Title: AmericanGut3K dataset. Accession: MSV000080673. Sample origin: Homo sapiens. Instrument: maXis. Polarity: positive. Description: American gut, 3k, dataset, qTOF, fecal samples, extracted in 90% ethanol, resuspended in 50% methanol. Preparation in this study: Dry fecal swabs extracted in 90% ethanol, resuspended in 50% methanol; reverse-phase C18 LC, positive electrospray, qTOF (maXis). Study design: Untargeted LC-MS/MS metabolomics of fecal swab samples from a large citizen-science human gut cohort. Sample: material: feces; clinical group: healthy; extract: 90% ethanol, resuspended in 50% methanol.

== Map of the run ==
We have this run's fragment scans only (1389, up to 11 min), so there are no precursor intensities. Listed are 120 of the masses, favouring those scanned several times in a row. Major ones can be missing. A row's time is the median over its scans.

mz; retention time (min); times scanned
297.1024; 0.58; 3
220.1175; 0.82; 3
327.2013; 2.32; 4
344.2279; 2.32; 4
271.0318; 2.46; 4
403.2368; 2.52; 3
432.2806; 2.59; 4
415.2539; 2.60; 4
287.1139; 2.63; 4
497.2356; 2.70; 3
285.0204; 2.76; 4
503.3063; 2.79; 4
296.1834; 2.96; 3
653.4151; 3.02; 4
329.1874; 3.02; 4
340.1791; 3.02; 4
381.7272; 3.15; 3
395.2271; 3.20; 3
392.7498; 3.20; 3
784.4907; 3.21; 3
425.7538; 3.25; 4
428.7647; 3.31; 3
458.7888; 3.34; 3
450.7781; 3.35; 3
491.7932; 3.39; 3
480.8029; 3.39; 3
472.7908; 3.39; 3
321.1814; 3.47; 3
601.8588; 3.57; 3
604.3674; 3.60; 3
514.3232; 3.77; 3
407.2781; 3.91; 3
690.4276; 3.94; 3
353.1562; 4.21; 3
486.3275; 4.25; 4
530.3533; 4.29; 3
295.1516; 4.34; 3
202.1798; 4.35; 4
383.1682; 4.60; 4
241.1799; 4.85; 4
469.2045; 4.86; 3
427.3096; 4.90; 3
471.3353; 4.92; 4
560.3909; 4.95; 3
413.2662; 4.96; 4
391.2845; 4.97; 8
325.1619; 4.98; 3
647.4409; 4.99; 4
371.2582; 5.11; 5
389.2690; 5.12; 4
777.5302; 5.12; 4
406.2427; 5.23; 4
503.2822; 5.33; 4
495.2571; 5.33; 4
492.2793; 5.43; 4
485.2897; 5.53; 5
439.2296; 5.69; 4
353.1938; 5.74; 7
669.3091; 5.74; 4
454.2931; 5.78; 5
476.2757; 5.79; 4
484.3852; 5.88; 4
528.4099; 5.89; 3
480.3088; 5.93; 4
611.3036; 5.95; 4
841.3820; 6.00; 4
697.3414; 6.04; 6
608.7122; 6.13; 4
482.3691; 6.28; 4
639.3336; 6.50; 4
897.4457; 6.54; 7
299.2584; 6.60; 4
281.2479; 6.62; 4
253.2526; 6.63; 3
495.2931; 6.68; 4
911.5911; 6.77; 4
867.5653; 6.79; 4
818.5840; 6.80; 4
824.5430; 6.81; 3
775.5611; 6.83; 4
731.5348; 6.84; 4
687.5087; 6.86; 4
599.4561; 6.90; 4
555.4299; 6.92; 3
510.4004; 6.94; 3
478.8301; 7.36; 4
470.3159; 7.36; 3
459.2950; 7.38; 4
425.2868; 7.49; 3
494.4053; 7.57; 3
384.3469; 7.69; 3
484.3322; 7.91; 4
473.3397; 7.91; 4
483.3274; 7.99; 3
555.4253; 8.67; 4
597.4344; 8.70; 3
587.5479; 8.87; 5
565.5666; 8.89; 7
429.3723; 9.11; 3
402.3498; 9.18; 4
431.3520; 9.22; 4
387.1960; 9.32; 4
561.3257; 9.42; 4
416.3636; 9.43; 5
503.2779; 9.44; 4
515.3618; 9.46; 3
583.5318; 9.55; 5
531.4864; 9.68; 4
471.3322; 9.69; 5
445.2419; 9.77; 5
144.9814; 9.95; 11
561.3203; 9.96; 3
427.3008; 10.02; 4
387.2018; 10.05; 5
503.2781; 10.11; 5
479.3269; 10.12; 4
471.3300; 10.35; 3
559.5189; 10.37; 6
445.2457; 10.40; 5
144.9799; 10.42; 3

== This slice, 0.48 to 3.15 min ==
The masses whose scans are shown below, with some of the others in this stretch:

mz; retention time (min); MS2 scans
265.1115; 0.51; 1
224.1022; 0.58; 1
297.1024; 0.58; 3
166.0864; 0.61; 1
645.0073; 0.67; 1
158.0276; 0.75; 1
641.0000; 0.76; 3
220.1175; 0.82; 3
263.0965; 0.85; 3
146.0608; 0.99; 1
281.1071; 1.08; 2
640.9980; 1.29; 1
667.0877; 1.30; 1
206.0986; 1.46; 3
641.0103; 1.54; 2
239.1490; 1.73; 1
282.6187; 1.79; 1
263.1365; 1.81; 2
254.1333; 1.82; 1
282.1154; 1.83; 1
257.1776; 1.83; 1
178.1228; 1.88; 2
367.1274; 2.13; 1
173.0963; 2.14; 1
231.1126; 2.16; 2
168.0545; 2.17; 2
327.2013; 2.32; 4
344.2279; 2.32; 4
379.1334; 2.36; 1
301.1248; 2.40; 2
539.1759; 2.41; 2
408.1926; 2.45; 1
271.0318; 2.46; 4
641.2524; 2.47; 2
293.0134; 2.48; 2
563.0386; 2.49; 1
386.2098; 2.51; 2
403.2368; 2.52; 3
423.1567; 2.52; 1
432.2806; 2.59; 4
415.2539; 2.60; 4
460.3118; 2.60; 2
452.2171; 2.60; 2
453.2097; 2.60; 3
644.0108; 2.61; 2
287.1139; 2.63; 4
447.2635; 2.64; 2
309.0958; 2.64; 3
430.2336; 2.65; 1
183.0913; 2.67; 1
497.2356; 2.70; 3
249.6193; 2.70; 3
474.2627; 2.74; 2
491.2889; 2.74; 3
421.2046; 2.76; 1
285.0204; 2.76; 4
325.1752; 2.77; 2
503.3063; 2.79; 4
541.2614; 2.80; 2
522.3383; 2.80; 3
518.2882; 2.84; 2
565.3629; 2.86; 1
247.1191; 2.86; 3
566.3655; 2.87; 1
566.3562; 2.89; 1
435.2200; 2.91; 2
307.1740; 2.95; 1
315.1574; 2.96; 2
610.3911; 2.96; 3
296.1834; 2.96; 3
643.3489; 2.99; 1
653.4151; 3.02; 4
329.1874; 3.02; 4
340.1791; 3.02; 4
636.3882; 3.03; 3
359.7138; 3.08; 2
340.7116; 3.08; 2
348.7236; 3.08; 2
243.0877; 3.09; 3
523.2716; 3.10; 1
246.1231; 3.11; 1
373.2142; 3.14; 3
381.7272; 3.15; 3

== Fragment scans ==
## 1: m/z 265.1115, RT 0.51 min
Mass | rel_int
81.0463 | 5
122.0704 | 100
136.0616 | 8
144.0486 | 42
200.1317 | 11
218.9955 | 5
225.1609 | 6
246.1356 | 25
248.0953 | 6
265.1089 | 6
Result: Tentative composition C12H17N4OS+. A better scan would help confirm this.
Assigned peaks: 122.0704 C6H8N3+; 265.1089 C12H17N4OS+ precursor

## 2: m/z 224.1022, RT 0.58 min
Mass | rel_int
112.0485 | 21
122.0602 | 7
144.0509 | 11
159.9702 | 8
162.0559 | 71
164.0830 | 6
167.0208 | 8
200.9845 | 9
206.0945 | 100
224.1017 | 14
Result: Tentative composition C10H14N3O3+. A better scan would help confirm this.

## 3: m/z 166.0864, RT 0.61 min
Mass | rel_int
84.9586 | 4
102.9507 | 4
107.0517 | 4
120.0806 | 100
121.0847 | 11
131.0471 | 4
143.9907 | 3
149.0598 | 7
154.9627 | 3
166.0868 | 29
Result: [M+H]+ of C9H11NO2, probably Phenylalanine, NC(Cc1ccccc1)C(=O)O. A better scan would help confirm this.
Assigned peaks: 120.0806 C8H10N+ phenylalanine immonium; 149.0598 C9H9O2+ (loss of NH3); 166.0868 C9H12NO2+ precursor
Structure candidates for C9H11NO2 [M+H]+, most likely first: Phenylalanine, NC(Cc1ccccc1)C(=O)O (0.76); not listed (0.24)

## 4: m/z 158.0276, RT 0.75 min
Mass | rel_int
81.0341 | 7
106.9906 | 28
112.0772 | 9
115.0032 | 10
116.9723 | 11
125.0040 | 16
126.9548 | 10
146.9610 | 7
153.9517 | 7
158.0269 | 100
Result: Tentative composition C6H8NO2S+. A better scan would help confirm this.

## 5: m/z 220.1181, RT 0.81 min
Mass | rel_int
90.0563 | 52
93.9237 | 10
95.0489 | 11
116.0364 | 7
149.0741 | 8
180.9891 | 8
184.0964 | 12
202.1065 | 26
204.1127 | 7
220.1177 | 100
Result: The ion is C9H18NO5+.

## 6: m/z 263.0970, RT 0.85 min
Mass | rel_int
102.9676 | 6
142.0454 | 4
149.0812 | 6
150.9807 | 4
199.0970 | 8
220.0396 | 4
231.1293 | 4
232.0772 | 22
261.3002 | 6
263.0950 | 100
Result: [M+H]+ of C12H14N4OS, probably Thiochrome, CC1=C(CCO)SC2=Nc3nc(C)ncc3CN21.
Assigned peaks: 149.0812 C7H9N4+; 199.0970 C11H11N4+ (loss of CH4OS); 220.0396 C9H8N4OS+•; 232.0772 C11H12N4S+•; 263.0950 C12H15N4OS+ precursor
Structure candidates for C12H14N4OS [M+H]+, most likely first: Thiochrome, CC1=C(CCO)SC2=Nc3nc(C)ncc3CN21 (0.84); not listed (0.16)

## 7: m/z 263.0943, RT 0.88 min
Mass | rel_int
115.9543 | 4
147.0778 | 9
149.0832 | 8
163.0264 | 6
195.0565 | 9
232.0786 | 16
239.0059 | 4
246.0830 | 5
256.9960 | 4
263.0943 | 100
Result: The ion is C12H15N4OS+. A better scan would help confirm this.

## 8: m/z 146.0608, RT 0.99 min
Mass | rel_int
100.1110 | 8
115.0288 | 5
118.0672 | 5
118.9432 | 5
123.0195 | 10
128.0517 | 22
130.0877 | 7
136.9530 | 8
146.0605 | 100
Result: The ion is C9H8NO+. A better scan would help confirm this.

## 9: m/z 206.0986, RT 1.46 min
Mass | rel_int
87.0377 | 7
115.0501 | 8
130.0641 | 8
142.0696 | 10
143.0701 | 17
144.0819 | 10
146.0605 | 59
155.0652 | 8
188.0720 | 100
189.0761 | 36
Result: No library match. Formula: undetermined. Fragments with one fitting formula: 130.0641 C9H8N+.

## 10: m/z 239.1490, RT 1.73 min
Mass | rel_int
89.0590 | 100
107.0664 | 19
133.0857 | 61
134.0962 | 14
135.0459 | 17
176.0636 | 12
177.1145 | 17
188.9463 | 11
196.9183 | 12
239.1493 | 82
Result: [M+H]+ of C10H22O6; best candidate, uncertain: pentaethylene glycol, OCCOCCOCCOCCOCCO.
Assigned peaks: 89.0590 C4H9O2+; 133.0857 C6H13O3+; 239.1493 C10H23O6+ precursor
Structure candidates for C10H22O6 [M+H]+, most likely first: pentaethylene glycol, OCCOCCOCCOCCOCCO (0.52); 2-[2-[1-[2-(2-hydroxyethoxy)ethoxy]ethoxy]ethoxy]ethanol, CC(OCCOCCO)OCCOCCO (0.05); not listed (0.43)

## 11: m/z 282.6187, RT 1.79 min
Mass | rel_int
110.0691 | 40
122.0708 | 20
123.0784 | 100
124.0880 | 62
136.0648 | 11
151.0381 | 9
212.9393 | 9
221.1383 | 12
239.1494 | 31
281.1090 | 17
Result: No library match. Formula: undetermined.

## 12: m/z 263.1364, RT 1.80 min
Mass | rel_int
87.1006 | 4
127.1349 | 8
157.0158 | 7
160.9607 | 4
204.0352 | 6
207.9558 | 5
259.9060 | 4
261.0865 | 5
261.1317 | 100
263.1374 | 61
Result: Tentative composition C12H20N2NaO3+. This ion alone may not settle the call.

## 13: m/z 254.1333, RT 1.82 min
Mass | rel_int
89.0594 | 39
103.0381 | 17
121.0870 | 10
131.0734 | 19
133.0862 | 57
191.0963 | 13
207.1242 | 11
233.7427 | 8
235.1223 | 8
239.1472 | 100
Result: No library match. Formula: undetermined. Fragments with one fitting formula: 103.0381 C4H7O3+, 89.0594 C4H9O2+. Possible markers: 89.0594 (polyethylene glycol unit).

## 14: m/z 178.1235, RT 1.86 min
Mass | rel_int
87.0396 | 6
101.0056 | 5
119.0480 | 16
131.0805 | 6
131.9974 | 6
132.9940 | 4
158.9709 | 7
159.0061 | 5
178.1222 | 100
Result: Tentative composition C11H16NO+. A better scan would help confirm this.

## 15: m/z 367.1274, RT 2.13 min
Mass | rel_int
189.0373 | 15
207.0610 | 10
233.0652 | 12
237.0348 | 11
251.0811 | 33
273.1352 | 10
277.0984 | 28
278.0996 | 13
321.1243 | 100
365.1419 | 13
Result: Ion C20H19N2O5+, likely [M+H]+ of C20H18N2O5; structure open. A better scan would help confirm this.
Assigned peaks: 251.0811 C15H11N2O2+; 321.1243 C19H17N2O3+ (loss of CH2O2)

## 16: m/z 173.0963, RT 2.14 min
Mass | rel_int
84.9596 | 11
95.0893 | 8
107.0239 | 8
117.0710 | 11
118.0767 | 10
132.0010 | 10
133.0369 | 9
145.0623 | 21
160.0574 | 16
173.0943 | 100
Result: Tentative composition C12H13O+.

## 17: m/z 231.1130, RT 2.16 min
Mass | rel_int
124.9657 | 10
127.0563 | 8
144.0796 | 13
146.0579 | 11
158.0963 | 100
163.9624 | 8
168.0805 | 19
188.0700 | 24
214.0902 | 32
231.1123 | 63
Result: Ion C13H15N2O2+, likely [M+H]+ of C13H14N2O2; structure open.
Assigned peaks: 144.0796 C10H10N+ (loss of C3H5NO2); 158.0963 C11H12N+ (loss of C2H3NO2); 168.0805 C12H10N+ (loss of CH5NO2); 188.0700 C11H10NO2+ (loss of C2H5N); 231.1123 C13H15N2O2+ precursor
Structure candidates for C13H14N2O2 [M+H]+, most likely first: Tetrahydroharman-3-carboxylic acid, CC1NC(C(=O)O)Cc2c1[nH]c1ccccc21 (0.39); not listed (0.61)

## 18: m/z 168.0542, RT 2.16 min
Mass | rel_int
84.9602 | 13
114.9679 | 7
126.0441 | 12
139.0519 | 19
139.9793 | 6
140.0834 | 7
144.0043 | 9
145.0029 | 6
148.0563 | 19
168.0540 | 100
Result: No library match. Formula: undetermined. Precursor loses C2H2O to 126.0441.

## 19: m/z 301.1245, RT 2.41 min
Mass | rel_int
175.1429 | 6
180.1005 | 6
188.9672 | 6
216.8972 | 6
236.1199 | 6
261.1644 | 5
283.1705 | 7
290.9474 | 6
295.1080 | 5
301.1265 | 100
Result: Tentative composition C12H22NaO7+. This ion alone may not settle the call.

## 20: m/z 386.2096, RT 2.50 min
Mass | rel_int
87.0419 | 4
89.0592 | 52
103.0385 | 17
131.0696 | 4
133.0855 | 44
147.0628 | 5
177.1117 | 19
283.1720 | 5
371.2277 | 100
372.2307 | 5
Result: Probably not a sample metabolite as such: magnesium adduct ion, MgC13H34N2O9+.

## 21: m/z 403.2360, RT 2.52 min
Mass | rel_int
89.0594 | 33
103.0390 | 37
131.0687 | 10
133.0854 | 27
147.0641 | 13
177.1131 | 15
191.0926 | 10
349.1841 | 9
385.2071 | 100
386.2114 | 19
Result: Probably not a sample metabolite as such: magnesium adduct ion, MgC14H36N4O6Na+.

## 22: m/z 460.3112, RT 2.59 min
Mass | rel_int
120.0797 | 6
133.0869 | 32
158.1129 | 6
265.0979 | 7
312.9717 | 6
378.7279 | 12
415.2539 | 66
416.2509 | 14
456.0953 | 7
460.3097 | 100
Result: Tentative composition C20H46NO10+. A better scan would help confirm this.

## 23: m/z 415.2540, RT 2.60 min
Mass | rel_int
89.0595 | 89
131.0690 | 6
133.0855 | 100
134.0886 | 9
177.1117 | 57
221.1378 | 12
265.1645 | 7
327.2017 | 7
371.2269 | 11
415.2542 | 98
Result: Putatively Nonaethylene glycol (C18H38O10, [M+H]+): OCCOCCOCCOCCOCCOCCOCCOCCOCCO. Belongs to Organic oxygen compounds > Organooxygen compounds.
Assigned peaks: 89.0595 C4H9O2+ (piece *CCOCCO); 131.0690 C6H11O3+; 133.0855 C6H13O3+ (piece *CCOCCOCCO); 177.1117 C8H17O4+ (piece *CCOCCOCCOCCO); 221.1378 C10H21O5+ (piece *CCOCCOCCOCCOCCO); 265.1645 C12H25O6+ (piece *CCOCCOCCOCCOCCOCCO); 327.2017 C14H31O8+ (piece *OCCOCCOCCOCCOCCOCCOCCO); 371.2269 C16H35O9+ (loss of C2H4O); 415.2542 C18H39O10+ precursor

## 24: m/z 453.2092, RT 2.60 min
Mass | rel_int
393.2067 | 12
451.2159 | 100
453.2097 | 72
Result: Comes out with scan 23, and together they fit one molecule, C18H38O10, as [M+H]+ there and [M+K]+ here. That would make the ion C18H38KO10+.

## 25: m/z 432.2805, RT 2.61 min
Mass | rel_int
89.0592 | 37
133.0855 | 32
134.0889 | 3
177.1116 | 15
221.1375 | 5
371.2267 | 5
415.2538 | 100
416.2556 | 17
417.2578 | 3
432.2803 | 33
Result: Appears at about the same time as scan 23, and the two masses fit one molecule, C18H38O10, as [M+H]+ there and [M+NH4]+ here. [M+NH4]+ of C18H38O10, probably Nonaethylene glycol, OCCOCCOCCOCCOCCOCCOCCOCCOCCO. Likely class: Organooxygen compounds.
Assigned peaks: 89.0592 C4H9O2+ (piece *CCOCCO); 133.0855 C6H13O3+ (piece *CCOCCOCCO); 177.1116 C8H17O4+ (piece *CCOCCOCCOCCO); 221.1375 C10H21O5+ (piece *CCOCCOCCOCCOCCO); 371.2267 C16H35O9+ (piece *OCCOCCOCCOCCOCCOCCOCCOCCO); 415.2538 C18H39O10+ (loss of NH3); 432.2803 C18H42NO10+ precursor
Structure candidates for C18H38O10 [M+NH4]+, most likely first: Nonaethylene glycol, OCCOCCOCCOCCOCCOCCOCCOCCOCCO (0.87); not listed (0.13)

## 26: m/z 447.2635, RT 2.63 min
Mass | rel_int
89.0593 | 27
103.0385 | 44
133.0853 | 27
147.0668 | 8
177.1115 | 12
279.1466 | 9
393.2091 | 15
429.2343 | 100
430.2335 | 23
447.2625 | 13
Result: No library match. Formula: undetermined. Fragments with one fitting formula: 103.0385 C4H7O3+, 89.0593 C4H9O2+. Possible markers: 89.0593 (polyethylene glycol unit).

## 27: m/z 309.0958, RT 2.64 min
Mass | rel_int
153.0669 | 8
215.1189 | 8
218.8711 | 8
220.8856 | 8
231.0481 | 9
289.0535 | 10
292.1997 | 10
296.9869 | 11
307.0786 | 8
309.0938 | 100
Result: Tentative composition C14H14N4NaO3+. This ion alone may not settle the call.

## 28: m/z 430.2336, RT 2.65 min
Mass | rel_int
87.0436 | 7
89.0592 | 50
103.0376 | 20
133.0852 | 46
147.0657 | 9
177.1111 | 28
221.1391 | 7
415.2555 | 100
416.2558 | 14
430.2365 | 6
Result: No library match. Formula: undetermined. Fragments with one fitting formula: 89.0592 C4H9O2+, 87.0436 C4H7O2+. Possible markers: 89.0592 (polyethylene glycol unit).

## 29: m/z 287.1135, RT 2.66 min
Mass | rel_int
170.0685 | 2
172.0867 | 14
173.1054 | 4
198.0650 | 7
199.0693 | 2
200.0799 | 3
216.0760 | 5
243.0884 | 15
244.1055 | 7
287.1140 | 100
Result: The ion is C14H15N4O3+.

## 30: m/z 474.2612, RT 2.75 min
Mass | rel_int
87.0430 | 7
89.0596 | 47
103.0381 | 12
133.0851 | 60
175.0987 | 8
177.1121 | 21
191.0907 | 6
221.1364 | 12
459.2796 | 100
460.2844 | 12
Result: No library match. Formula: undetermined. Fragments with one fitting formula: 103.0381 C4H7O3+, 89.0596 C4H9O2+, 87.0430 C4H7O2+. Possible markers: 89.0596 (polyethylene glycol unit).

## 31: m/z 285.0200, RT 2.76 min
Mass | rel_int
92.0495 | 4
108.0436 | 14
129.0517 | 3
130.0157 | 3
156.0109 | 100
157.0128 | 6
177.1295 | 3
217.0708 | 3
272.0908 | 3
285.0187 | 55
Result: [M+H]+ of C10H9ClN4O2S, probably Sulfachloropyridazine, Nc1ccc(S(=O)(=O)Nc2ccc(Cl)nn2)cc1.
Assigned peaks: 108.0436 C6H6NO+; 156.0109 C6H6NO2S+ (piece *S(=O)(=O)c1ccc(N)cc1); 285.0187 C10H10ClN4O2S+ precursor
Structure candidates for C10H9ClN4O2S [M+H]+, most likely first: Sulfachloropyridazine, Nc1ccc(S(=O)(=O)Nc2ccc(Cl)nn2)cc1 (0.88); Sulfaclozine, Nc1ccc(S(=O)(=O)Nc2cncc(Cl)n2)cc1 (0.04); not listed (0.08)

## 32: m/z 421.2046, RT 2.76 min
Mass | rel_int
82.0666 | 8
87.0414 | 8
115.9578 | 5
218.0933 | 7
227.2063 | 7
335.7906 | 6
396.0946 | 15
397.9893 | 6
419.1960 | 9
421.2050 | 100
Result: Tentative composition C17H34NaO10+. This ion alone may not settle the call.

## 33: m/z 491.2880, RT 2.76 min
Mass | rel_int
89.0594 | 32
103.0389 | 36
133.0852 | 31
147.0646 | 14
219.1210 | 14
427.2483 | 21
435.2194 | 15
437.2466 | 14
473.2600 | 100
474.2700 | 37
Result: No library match. Formula: undetermined. Fragments with one fitting formula: 103.0389 C4H7O3+, 89.0594 C4H9O2+. Possible markers: 89.0594 (polyethylene glycol unit).

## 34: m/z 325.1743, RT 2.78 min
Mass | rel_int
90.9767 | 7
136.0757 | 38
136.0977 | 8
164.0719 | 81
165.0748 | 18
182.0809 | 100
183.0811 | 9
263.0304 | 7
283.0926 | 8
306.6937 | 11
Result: Tentative composition C16H25N2O5+. A better scan would help confirm this.
Assigned peaks: 136.0757 C8H10NO+; 182.0809 C9H12NO3+; 183.0811 C13H11O+

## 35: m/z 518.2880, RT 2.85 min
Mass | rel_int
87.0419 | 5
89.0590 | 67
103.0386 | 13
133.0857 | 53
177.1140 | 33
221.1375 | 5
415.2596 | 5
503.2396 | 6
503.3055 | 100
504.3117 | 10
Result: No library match. Formula: undetermined. Fragments with one fitting formula: 103.0386 C4H7O3+, 89.0590 C4H9O2+. Possible markers: 89.0590 (polyethylene glycol unit).

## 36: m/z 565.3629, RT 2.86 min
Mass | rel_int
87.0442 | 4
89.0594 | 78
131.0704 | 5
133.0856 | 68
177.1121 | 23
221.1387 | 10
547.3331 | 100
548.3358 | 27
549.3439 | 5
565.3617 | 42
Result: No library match. Formula: undetermined. Fragments with one fitting formula: 131.0704 C6H11O3+, 89.0594 C4H9O2+. Possible markers: 89.0594 (polyethylene glycol unit).

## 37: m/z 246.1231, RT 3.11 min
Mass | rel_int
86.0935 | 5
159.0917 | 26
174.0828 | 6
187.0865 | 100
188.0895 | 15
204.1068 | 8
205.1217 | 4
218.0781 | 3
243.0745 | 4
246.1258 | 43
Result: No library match. Formula candidates: C13H16N3O2+, score 0.46.

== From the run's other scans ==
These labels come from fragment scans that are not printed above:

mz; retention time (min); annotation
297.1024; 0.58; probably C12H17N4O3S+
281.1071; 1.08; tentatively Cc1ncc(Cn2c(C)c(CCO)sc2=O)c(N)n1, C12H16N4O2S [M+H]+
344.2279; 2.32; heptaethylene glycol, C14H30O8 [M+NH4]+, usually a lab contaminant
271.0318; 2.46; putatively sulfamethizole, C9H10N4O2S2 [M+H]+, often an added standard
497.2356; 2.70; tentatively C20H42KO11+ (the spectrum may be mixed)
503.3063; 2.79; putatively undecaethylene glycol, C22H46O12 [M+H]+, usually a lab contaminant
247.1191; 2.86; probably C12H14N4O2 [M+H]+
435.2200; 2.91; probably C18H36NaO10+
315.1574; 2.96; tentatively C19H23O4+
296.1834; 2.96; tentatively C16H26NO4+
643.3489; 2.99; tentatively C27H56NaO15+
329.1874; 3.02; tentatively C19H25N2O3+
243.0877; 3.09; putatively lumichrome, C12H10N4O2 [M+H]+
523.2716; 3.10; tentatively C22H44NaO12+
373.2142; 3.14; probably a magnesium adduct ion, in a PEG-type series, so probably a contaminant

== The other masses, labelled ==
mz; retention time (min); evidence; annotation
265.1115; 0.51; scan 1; tentatively C12H17N4OS+
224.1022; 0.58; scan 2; tentatively C10H14N3O3+
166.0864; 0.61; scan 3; likely Phenylalanine, C9H11NO2 [M+H]+
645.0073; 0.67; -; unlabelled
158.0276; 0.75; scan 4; tentatively C6H8NO2S+
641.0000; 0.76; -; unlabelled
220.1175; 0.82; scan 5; probably C9H18NO5+
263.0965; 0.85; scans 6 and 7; likely Thiochrome, C12H14N4OS [M+H]+
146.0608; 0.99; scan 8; probably C9H8NO+
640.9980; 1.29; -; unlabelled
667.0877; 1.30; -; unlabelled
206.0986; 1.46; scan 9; unlabelled
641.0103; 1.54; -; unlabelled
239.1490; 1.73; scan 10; tentatively pentaethylene glycol, C10H22O6 [M+H]+, usually a lab contaminant
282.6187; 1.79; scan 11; unlabelled
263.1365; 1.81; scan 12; tentatively C12H20N2NaO3+
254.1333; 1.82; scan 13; unlabelled
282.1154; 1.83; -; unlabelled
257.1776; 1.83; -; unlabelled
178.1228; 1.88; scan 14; tentatively C11H16NO+
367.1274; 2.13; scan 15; probably C20H18N2O5 [M+H]+
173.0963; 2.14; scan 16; tentatively C12H13O+
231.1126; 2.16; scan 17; probably C13H14N2O2 [M+H]+
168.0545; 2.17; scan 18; unlabelled
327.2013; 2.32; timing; probably [M+H]+ of the molecule that gives 344.2279 (heptaethylene glycol), usually a lab contaminant
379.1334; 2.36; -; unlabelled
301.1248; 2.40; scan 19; tentatively C12H22NaO7+
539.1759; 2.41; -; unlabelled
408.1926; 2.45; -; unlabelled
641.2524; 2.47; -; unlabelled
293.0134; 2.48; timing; probably [M+Na]+ of the molecule that gives 271.0318 (putatively sulfamethizole), often an added standard
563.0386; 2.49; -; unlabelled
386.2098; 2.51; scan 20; probably a magnesium adduct ion
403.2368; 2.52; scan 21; probably a magnesium adduct ion
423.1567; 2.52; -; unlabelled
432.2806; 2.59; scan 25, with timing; probably [M+NH4]+ of the molecule that gives 415.2539 (putatively Nonaethylene glycol), usually a lab contaminant
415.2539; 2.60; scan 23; putatively Nonaethylene glycol, C18H38O10 [M+H]+, usually a lab contaminant
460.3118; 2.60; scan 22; tentatively C20H46NO10+
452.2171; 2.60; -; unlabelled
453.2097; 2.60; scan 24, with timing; probably [M+K]+ of the molecule that gives 415.2539 (putatively Nonaethylene glycol), usually a lab contaminant
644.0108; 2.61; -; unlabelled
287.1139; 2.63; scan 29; probably C14H15N4O3+
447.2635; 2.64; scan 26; unlabelled
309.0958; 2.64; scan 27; tentatively C14H14N4NaO3+
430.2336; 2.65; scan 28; unlabelled
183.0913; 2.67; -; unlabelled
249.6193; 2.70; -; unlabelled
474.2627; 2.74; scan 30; unlabelled
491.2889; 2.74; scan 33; unlabelled
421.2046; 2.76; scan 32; tentatively C17H34NaO10+
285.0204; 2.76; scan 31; likely Sulfachloropyridazine, C10H9ClN4O2S [M+H]+, often an added standard
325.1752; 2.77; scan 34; tentatively C16H25N2O5+
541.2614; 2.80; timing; probably [M+K]+ of the molecule that gives 503.3063 (putatively undecaethylene glycol), usually a lab contaminant
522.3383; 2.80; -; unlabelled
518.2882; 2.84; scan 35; unlabelled
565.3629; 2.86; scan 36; unlabelled
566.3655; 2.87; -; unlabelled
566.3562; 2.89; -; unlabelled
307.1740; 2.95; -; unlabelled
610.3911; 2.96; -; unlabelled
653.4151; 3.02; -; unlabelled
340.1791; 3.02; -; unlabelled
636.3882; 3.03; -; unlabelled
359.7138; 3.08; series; probably an ethoxylated polymer, one of a series 44.026 Da apart in neutral mass
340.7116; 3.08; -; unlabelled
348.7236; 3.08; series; probably an ethoxylated polymer, one of a series 44.026 Da apart in neutral mass
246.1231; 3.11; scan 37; unlabelled
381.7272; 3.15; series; probably an ethoxylated polymer, one of a series 44.026 Da apart in neutral mass

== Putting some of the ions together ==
- At 2.32 min, 2 masses probably come from one molecule, heptaethylene glycol (C14H30O8), usually a lab contaminant: 344.2279 [M+NH4]+ and 327.2013 [M+H]+.
- At 2.46 min, 2 masses probably come from one molecule, putatively sulfamethizole (C9H10N4O2S2), often an added standard: 271.0318 [M+H]+ and 293.0134 [M+Na]+.
- At 2.60 min, 3 masses probably come from one molecule, putatively Nonaethylene glycol (C18H38O10), usually a lab contaminant: 415.2539 [M+H]+, 432.2806 [M+NH4]+ and 453.2097 [M+K]+.
- At 2.79 min, 2 masses probably come from one molecule, putatively undecaethylene glycol (C22H46O12), usually a lab contaminant: 503.3063 [M+H]+ and 541.2614 [M+K]+.